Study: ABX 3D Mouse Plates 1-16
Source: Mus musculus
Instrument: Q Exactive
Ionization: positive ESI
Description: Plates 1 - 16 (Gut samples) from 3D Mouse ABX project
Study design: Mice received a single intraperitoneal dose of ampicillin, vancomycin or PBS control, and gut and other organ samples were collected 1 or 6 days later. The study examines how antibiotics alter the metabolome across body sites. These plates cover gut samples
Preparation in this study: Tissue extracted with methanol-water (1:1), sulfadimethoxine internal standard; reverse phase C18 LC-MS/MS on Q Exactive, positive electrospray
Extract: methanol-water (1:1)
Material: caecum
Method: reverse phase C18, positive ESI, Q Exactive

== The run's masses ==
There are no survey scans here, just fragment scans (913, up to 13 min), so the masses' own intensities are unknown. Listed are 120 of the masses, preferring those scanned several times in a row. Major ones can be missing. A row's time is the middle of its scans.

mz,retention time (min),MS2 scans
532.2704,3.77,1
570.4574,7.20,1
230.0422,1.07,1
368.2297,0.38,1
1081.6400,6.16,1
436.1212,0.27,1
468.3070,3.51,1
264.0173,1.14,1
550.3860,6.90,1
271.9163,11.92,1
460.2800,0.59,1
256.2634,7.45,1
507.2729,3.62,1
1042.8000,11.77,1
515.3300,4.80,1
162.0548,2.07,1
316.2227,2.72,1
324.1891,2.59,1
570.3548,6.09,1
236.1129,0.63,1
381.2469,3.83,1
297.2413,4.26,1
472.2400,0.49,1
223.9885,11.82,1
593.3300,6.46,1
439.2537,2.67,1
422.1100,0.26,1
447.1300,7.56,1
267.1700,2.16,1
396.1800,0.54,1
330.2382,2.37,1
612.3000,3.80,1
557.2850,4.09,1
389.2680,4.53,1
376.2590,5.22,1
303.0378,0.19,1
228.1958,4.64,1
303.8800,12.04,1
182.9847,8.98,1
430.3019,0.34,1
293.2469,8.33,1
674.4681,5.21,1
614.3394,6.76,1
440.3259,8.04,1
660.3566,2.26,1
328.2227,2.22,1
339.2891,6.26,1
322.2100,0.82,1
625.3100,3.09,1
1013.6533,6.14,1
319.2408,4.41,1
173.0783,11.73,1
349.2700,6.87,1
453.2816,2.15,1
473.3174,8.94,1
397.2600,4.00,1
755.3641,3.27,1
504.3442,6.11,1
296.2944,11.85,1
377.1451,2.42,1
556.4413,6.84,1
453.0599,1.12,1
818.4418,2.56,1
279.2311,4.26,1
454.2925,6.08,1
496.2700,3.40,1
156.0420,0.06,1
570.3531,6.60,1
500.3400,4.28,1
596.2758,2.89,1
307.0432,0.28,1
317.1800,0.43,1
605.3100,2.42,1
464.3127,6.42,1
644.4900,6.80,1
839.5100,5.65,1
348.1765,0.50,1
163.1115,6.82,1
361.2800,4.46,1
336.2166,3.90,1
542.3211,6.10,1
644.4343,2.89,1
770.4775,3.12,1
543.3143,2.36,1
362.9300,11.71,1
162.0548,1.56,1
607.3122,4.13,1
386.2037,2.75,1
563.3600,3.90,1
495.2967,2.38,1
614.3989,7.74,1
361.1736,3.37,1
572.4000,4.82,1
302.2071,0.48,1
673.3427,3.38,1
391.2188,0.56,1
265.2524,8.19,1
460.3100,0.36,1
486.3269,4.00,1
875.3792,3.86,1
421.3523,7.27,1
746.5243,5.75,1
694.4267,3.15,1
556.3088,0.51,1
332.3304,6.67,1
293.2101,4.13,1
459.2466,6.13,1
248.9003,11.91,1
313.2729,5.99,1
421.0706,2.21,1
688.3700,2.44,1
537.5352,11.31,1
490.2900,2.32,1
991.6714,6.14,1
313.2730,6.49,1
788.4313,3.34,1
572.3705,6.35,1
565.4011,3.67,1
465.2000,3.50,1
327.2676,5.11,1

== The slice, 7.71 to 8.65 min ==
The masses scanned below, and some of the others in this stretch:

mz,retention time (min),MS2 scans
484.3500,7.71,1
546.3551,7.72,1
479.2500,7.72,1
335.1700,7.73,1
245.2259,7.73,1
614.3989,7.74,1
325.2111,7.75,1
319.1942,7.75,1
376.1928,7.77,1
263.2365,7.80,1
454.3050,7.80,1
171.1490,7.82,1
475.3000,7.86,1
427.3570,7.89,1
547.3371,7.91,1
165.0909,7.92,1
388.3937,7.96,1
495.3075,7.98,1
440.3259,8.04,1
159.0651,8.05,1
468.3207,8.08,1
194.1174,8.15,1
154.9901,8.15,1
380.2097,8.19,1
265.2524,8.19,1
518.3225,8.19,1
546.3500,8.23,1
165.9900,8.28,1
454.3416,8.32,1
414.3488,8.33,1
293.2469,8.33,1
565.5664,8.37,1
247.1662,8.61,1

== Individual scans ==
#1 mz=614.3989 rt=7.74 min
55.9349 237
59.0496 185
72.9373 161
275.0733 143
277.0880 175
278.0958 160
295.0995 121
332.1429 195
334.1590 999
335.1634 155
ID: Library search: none. No confident formula. By mass alone: 59.0496 C3H7O+.

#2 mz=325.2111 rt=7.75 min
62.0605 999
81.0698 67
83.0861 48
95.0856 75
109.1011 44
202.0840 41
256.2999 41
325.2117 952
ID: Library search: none. Ranked ion formulas (unconfirmed): C17H29N2O4+, score 0.47. By mass alone: 95.0856 C7H11+, 81.0698 C6H9+, 62.0605 C2H8NO+.

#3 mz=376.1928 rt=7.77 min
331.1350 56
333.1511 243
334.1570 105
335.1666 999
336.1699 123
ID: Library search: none. Ranked ion formulas (unconfirmed): C21H30NO3S+, score 0.09.

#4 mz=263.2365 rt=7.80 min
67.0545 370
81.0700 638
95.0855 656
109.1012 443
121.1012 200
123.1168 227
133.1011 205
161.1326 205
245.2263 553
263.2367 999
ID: The ion is C18H31O+. Class: Fatty Acyls.
Fragment ions: m/z 67.0545 C5H7+; m/z 81.0700 C6H9+; m/z 95.0855 C7H11+; m/z 109.1012 C8H13+; m/z 121.1012 C9H13+; m/z 123.1168 C9H15+; m/z 133.1011 C10H13+; m/z 161.1326 C12H17+; m/z 245.2263 C18H29+ (H2O lost); m/z 263.2367 C18H31O+ precursor

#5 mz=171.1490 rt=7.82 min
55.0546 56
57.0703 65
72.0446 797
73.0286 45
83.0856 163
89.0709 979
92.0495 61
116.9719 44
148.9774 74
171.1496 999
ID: Ion C9H19N2O+, likely [M+H]+ of C9H18N2O; structure open.
Fragment ions: m/z 55.0546 C4H7+; m/z 57.0703 C4H9+; m/z 72.0446 C3H6NO+ (C6H13N lost); m/z 83.0856 C6H11+ (C3H8N2O lost); m/z 89.0709 C3H9N2O+ (C6H10 lost); m/z 92.0495 C6H6N+; m/z 171.1496 C9H19N2O+ precursor
Chance of each structure for C9H18N2O [M+H]+: 3-Cyclohexyl-1,1-dimethylurea, CN(C)C(=O)NC1CCCCC1 (0.28); something else (0.72)

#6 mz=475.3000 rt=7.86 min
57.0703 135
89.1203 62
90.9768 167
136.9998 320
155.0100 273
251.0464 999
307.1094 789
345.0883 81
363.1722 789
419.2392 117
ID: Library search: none. No confident formula. Losses from the precursor: C4H8 to 419.2392. By mass alone: 57.0703 C4H9+.

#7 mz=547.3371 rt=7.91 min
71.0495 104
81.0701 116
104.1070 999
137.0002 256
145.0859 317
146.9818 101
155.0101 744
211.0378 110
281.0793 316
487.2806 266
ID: Best ion formula, uncertain: C28H52O8P+. This scan alone may not settle the call.
Fragment ions: m/z 71.0495 C4H7O+; m/z 81.0701 C6H9+; m/z 137.0002 C3H6O4P+; m/z 145.0859 C7H13O3+; m/z 155.0101 C3H8O5P+; m/z 281.0793 C10H18O7P+; m/z 487.2806 C25H44O7P+ (C3H8O lost)

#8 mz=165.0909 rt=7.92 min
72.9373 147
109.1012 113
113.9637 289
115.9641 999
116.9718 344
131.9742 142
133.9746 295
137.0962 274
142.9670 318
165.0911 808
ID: Best ion formula, uncertain: C10H13O2+. Much of the strong signal is not assigned to this ion.

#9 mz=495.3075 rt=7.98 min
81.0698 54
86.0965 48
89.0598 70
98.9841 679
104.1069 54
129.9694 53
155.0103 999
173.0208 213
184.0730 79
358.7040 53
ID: A weak lead: LPG O-18:2, C24H47O8P, [M+H]+.
Fragment ions: m/z 81.0698 C6H9+; m/z 89.0598 C4H9O2+; m/z 98.9841 H4O4P+; m/z 155.0103 C3H8O5P+; m/z 173.0208 C3H10O6P+

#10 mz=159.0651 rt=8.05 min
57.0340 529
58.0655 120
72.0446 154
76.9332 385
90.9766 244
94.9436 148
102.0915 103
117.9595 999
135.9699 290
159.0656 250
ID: Best ion formula, uncertain: C7H11O4+. This scan alone may not settle the call.

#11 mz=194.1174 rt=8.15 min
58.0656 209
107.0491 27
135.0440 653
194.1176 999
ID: Tentatively (4-carboxyphenyl)methyl-trimethylazanium, C[N+](C)(C)Cc1ccc(C(=O)O)cc1 (C11H16NO2, [M]+).
Fragment ions: m/z 58.0656 C3H8N+; m/z 107.0491 C7H7O+ (C4H9NO lost); m/z 135.0440 C8H7O2+ (C3H9N lost); m/z 194.1176 C11H16NO2+ precursor
Chance of each structure for C11H16NO2 [M]+: (4-carboxyphenyl)methyl-trimethylazanium, C[N+](C)(C)Cc1ccc(C(=O)O)cc1 (0.58); (3-carboxyphenyl)methyl-trimethylazanium, C[N+](C)(C)Cc1cccc(C(=O)O)c1 (0.06); something else (0.36)

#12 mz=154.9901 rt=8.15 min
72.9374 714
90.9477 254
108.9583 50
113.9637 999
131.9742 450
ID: Likely inorganic or metal-containing ion.

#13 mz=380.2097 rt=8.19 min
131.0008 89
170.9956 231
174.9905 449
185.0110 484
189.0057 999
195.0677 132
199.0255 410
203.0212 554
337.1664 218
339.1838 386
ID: Likely metal adduct ion.

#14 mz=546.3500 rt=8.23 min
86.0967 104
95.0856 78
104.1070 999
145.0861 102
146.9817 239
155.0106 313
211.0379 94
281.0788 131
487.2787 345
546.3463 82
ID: A weak lead: LPC 18:0, C26H54NO7P, [M+Na]+.
Fragment ions: m/z 86.0967 C5H12N+; m/z 95.0856 C7H11+; m/z 104.1070 C5H14NO+; m/z 145.0861 C7H13O3+; m/z 146.9817 C2H5NaO4P+; m/z 487.2787 C23H45NaO7P+ (C3H9N lost)

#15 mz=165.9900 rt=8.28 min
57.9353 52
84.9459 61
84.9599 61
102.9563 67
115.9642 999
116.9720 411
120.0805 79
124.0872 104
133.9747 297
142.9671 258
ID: Likely inorganic or metal-containing ion.

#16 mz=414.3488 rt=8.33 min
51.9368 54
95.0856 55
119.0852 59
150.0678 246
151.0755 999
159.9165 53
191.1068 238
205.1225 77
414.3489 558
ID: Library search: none. Ranked ion formulas (unconfirmed): C24H49NO2P+, score 0.21. By mass alone: 119.0852 C9H11+, 95.0856 C7H11+.

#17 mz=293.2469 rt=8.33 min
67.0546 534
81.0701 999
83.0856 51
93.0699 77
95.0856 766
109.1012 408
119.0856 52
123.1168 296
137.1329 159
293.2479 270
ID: A weak lead: FA 18:3 methyl ester, C19H32O2, [M+H]+.
Fragment ions: m/z 67.0546 C5H7+; m/z 81.0701 C6H9+; m/z 83.0856 C6H11+; m/z 93.0699 C7H9+; m/z 95.0856 C7H11+; m/z 109.1012 C8H13+; m/z 119.0856 C9H11+; m/z 123.1168 C9H15+; m/z 137.1329 C10H17+; m/z 293.2479 C19H33O2+ precursor

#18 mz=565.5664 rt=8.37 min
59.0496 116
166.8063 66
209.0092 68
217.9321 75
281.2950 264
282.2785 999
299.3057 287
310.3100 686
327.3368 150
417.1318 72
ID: Likely N-[2-(hexadecanoylamino)ethyl]octadecanamide, CCCCCCCCCCCCCCCCCC(=O)NCCNC(=O)CCCCCCCCCCCCCCC or a close isomer (C36H72N2O2, [M+H]+).
Fragment ions: m/z 59.0496 C3H7O+; m/z 281.2950 C18H37N2+; m/z 282.2785 C18H36NO+; m/z 299.3057 C18H39N2O+; m/z 310.3100 C20H40NO+; m/z 327.3368 C20H43N2O+

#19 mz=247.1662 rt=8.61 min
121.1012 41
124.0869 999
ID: Best ion formula, uncertain: C12H19N6+.
Fragment ions: m/z 124.0869 C6H10N3+

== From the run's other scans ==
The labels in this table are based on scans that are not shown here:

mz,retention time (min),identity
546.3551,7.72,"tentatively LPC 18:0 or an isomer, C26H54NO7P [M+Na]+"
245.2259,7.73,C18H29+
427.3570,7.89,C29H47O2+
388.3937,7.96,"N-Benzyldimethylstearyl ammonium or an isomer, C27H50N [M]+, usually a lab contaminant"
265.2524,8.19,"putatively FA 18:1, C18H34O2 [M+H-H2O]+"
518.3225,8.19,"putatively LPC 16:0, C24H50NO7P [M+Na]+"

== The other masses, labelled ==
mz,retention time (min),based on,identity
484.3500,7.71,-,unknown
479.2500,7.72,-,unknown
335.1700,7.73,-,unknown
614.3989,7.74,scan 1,unknown
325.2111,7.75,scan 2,unknown
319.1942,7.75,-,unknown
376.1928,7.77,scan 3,unknown
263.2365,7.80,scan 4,C18H31O+
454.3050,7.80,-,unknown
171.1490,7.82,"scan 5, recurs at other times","probably C9H18N2O [M+H]+ (perhaps background, or a peak's tail)"
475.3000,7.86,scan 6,unknown
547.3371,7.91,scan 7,tentatively C28H52O8P+
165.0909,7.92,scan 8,tentatively C10H13O2+ (the spectrum may be mixed)
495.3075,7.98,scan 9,"tentatively LPG O-18:2, C24H47O8P [M+H]+"
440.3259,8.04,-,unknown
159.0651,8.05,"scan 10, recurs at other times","tentatively C7H11O4+ (perhaps background, or a peak's tail)"
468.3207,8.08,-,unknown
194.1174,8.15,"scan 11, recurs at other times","tentatively (4-carboxyphenyl)methyl-trimethylazanium, C11H16NO2 [M]+, usually a lab contaminant (perhaps background, or a peak's tail)"
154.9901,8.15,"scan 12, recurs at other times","probably an inorganic or metal-containing ion (perhaps background, or a peak's tail)"
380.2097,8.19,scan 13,probably a metal adduct ion
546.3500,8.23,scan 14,"tentatively LPC 18:0, C26H54NO7P [M+Na]+"
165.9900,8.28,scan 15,probably an inorganic or metal-containing ion
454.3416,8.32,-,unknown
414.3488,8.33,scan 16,unknown
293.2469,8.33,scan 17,"tentatively FA 18:3 methyl ester, C19H32O2 [M+H]+"
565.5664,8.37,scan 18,"likely N-[2-(hexadecanoylamino)ethyl]octadecanamide or an isomer, C36H72N2O2 [M+H]+, usually a lab contaminant"
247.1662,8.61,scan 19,tentatively C12H19N6+